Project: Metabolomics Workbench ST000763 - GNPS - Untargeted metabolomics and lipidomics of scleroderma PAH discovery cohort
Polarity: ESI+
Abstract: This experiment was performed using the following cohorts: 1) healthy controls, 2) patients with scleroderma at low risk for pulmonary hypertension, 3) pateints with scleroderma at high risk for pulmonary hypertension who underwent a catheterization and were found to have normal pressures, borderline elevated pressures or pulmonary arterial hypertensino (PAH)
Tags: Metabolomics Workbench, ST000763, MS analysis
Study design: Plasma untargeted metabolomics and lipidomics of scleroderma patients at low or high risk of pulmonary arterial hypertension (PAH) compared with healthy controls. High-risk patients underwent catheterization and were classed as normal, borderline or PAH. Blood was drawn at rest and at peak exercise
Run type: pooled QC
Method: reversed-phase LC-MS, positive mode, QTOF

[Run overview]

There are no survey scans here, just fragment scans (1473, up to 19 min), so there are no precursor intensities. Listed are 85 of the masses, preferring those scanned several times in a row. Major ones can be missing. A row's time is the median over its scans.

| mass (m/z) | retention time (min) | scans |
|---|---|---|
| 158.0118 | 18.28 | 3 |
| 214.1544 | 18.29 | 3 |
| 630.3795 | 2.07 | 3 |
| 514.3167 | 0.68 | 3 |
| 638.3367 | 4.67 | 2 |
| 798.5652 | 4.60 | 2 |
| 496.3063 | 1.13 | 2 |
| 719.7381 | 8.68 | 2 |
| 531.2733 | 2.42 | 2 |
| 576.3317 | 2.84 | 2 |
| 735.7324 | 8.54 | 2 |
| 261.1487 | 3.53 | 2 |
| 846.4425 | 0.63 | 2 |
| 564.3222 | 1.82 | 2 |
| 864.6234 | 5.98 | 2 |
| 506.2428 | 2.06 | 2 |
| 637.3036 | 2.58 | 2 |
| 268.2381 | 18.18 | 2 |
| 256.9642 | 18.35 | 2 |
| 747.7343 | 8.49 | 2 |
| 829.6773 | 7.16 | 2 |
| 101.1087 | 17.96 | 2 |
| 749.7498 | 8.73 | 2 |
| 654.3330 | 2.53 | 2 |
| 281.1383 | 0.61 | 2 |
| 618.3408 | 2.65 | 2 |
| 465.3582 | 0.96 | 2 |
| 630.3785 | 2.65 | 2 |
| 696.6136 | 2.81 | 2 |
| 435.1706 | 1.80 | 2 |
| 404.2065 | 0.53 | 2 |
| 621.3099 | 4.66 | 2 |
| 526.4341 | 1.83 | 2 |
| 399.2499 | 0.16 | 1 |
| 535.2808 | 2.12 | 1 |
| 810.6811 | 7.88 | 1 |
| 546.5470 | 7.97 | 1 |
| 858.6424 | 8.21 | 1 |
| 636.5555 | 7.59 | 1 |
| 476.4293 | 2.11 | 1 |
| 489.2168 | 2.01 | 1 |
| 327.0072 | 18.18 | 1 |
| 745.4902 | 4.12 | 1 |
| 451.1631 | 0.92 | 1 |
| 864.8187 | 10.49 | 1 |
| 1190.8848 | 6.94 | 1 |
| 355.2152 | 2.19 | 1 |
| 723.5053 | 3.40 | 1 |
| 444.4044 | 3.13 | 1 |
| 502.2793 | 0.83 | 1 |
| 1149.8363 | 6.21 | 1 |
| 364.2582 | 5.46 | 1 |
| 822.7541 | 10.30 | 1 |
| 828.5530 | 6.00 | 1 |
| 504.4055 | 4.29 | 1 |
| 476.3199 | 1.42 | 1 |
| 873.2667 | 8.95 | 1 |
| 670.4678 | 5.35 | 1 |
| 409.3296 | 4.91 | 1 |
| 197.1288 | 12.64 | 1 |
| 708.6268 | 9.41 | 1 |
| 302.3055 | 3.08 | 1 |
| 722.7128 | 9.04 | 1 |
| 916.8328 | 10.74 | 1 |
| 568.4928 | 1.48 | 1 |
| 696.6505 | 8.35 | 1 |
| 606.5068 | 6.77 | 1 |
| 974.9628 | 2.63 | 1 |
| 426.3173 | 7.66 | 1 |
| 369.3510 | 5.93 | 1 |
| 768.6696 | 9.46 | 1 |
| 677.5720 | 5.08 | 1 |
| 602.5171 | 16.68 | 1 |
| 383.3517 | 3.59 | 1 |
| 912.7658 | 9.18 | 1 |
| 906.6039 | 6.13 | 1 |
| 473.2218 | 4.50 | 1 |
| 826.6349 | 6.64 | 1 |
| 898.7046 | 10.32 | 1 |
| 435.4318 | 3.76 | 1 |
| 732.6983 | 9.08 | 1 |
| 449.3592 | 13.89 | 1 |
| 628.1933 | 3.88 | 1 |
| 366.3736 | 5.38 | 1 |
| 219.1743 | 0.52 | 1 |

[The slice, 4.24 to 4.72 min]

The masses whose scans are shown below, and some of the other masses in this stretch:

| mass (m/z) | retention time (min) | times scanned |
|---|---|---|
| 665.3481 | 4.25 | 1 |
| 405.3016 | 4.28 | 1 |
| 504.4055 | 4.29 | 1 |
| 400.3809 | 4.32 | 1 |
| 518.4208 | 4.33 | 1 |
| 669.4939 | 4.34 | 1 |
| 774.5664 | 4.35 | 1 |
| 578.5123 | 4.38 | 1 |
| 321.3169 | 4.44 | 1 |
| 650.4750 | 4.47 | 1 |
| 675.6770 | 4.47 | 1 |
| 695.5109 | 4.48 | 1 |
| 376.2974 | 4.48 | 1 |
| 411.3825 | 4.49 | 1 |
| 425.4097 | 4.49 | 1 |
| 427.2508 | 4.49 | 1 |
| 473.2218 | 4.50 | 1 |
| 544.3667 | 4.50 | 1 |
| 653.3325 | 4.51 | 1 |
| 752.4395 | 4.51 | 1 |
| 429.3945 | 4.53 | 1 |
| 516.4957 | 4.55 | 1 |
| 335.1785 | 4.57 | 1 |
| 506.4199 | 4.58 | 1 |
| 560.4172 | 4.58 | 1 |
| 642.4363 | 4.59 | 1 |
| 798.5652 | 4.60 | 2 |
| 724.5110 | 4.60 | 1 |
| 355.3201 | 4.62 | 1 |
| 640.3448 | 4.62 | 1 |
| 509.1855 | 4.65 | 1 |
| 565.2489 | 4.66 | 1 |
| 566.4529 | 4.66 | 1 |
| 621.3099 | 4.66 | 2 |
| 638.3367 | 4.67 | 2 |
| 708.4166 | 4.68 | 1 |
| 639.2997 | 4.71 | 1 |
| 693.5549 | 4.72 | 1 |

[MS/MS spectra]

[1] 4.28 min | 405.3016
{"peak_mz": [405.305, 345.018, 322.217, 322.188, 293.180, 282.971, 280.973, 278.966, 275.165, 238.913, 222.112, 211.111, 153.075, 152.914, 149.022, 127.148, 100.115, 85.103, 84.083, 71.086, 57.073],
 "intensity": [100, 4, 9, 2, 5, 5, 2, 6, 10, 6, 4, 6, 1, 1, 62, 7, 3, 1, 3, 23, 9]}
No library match. No formula scored well. Fragments with one fitting formula: 127.148 C9H19+, 71.086 C5H11+.

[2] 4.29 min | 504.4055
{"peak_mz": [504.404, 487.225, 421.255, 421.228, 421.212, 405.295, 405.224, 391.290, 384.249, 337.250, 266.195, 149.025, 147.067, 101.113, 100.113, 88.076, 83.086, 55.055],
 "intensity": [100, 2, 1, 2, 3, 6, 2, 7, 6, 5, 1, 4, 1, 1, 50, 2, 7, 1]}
Assigned ions: 100.113 C6H14N+, 83.086 C6H11+. Best ion formula, uncertain: C31H54NO4+. Estimated probability 0.73.

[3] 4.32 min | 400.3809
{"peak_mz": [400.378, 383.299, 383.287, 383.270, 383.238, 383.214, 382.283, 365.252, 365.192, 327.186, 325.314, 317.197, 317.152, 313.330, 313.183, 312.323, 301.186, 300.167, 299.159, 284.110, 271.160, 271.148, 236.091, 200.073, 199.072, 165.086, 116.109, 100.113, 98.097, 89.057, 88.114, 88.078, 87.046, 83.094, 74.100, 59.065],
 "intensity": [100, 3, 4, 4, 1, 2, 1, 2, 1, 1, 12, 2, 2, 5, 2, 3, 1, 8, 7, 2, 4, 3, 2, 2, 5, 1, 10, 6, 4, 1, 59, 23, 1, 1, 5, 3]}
Best ion formula, uncertain: C24H50NO3+. This scan alone may not settle the call.

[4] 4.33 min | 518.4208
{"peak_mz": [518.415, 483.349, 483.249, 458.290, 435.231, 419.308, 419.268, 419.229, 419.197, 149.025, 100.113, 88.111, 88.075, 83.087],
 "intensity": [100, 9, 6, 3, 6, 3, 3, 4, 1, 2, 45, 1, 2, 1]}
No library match. Formula candidates: C32H56NO4+ 0.11. Fragments with one fitting formula: 100.113 C6H14N+.

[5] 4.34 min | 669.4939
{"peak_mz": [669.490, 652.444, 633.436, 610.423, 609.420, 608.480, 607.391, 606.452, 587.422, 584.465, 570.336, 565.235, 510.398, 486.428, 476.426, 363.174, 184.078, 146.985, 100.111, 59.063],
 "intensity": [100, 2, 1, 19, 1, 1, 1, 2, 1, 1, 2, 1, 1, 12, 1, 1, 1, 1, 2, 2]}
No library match. No formula scored well. Precursor loses C3H9N to 610.423. Fragments with one fitting formula: 100.111 C6H14N+.

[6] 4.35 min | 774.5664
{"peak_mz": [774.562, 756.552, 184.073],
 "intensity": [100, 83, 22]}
Peaks explained: 756.552 C42H79NO8P+, 184.073 C5H15NO4P+. Probably PC 34:2;O, C42H80NO9P, as [M+H]+. Estimated probability 0.75.

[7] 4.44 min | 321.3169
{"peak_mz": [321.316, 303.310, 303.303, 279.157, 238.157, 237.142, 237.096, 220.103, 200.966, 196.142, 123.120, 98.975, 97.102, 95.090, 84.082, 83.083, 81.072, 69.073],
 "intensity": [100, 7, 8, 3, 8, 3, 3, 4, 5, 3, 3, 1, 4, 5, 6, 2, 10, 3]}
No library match. No formula scored well. Fragments with one fitting formula: 97.102 C7H13+, 84.082 C5H10N+.

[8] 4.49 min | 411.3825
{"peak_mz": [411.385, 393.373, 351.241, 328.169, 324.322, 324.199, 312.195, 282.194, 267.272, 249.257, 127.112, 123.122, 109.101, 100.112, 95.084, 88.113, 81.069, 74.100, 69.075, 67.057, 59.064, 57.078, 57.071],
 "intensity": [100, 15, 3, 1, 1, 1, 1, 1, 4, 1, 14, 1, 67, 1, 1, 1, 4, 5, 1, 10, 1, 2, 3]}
Best ion formula, uncertain: C26H51O3+. This scan alone may not settle the call. Estimated probability 0.78.
Possible structures for C26H50O3 [M+H]+ (probability): 4-(oxolan-2-yl)butan-2-yl octadecanoate, CCCCCCCCCCCCCCCCCC(=O)OC(C)CCC1CCCO1 0.09; octyl (Z,12R)-12-hydroxyoctadec-9-enoate, CCCCCCCCOC(=O)CCCCCCCC=CCC(O)CCCCCC 0.06; none of these 0.85

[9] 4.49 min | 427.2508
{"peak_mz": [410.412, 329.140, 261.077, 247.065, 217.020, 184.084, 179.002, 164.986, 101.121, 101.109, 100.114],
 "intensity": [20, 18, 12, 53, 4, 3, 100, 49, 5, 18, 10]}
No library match. Formula candidates: C23H39O5S+ 0.19.

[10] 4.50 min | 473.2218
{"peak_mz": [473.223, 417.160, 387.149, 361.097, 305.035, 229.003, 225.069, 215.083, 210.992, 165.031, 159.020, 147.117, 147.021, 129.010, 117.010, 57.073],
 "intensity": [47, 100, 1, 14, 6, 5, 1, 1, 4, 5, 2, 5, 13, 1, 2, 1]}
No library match. Formula candidates: C23H39O6P2+ 0.36. Precursor loses C4H8 to 417.160.

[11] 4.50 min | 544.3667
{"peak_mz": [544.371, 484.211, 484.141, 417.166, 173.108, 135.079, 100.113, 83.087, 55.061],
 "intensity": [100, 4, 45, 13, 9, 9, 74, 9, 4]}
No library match. No formula scored well. Fragments with one fitting formula: 100.113 C6H14N+, 83.087 C6H11+.

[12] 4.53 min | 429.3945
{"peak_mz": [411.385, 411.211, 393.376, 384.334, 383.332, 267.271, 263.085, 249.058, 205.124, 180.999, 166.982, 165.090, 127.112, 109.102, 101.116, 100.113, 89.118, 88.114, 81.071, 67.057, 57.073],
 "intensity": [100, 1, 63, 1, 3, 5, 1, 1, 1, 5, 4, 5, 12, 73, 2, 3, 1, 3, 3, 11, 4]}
Best ion formula, uncertain: C26H53O4+. Another ion of the same compound would help confirm this.

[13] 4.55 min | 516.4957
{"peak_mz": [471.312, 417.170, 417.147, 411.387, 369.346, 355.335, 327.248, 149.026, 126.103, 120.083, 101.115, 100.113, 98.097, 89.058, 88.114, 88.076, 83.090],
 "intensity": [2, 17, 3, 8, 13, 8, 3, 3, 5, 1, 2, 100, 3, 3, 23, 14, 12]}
Best ion formula, uncertain: C31H66NO4+. This scan alone may not settle the call.

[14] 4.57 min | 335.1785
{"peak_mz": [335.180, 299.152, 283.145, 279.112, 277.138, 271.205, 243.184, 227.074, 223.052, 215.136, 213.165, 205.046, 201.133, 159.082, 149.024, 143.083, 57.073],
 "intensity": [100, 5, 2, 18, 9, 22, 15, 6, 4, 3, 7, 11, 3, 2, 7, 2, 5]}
Best ion formula, uncertain: C19H28O3P+. Possibly formed in the source.

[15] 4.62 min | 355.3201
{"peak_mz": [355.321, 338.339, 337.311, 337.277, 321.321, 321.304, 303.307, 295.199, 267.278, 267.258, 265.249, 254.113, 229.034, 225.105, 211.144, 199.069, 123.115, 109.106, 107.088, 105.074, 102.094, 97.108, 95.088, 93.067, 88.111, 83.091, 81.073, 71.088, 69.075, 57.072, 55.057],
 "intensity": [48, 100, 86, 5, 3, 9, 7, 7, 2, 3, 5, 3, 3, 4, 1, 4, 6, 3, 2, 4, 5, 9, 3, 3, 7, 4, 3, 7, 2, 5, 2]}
Best ion formula, uncertain: C22H43O3+. This scan alone may not settle the call.

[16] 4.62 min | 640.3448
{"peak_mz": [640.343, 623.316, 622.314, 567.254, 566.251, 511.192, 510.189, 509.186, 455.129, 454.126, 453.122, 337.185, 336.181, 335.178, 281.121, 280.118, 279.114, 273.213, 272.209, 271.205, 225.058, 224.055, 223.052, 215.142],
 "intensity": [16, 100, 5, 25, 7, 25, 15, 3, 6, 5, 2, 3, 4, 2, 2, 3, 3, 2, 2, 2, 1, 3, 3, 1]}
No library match. No formula scored well.

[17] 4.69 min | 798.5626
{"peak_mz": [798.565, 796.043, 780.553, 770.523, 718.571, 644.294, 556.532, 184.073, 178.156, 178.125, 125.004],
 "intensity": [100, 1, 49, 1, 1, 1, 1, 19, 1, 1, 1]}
Assigned ions: 780.553 C44H79NO8P+, 184.073 C5H15NO4P+. Ion C44H81NO9P+, likely [M+H]+ of C44H80NO9P; structure open. Estimated probability 0.88. Likely class: Glycerophospholipids.

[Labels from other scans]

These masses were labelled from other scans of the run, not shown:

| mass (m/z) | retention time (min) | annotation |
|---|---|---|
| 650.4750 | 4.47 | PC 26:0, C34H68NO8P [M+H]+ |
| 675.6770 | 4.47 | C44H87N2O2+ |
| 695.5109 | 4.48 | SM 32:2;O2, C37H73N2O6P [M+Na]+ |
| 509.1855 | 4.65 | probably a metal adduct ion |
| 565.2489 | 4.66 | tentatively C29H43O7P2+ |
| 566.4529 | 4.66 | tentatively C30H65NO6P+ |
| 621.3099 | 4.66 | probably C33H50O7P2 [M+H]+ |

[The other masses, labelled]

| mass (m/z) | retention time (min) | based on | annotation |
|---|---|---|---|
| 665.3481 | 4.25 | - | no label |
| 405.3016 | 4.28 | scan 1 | no label |
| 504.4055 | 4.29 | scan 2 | tentatively C31H54NO4+ |
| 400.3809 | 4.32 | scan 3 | tentatively C24H50NO3+ |
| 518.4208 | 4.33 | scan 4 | no label |
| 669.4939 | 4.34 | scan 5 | no label |
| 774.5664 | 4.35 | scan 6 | likely PC 34:2;O, C42H80NO9P [M+H]+ |
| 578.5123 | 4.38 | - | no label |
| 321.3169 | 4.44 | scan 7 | no label |
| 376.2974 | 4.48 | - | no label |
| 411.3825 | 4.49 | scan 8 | tentatively C26H51O3+ |
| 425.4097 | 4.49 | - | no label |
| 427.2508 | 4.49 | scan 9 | no label |
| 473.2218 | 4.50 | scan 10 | no label |
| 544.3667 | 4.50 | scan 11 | no label |
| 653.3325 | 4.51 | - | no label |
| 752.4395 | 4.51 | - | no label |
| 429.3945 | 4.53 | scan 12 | tentatively C26H53O4+ |
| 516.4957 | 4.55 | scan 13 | tentatively C31H66NO4+ |
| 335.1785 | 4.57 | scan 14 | tentatively C19H28O3P+ |
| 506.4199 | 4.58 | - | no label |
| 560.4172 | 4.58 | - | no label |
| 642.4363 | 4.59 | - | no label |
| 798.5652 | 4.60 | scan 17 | probably C44H80NO9P [M+H]+ |
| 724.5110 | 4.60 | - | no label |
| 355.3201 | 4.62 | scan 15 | tentatively C22H43O3+ |
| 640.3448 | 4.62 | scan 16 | no label |
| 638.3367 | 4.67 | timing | probably [M+NH4]+ of the molecule that gives 621.3099 (C33H50O7P2) |
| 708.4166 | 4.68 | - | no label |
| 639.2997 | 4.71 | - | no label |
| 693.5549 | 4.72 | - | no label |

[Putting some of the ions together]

- At 4.66 min, 2 masses probably come from one molecule, C33H50O7P2: 621.3099 [M+H]+ and 638.3367 [M+NH4]+.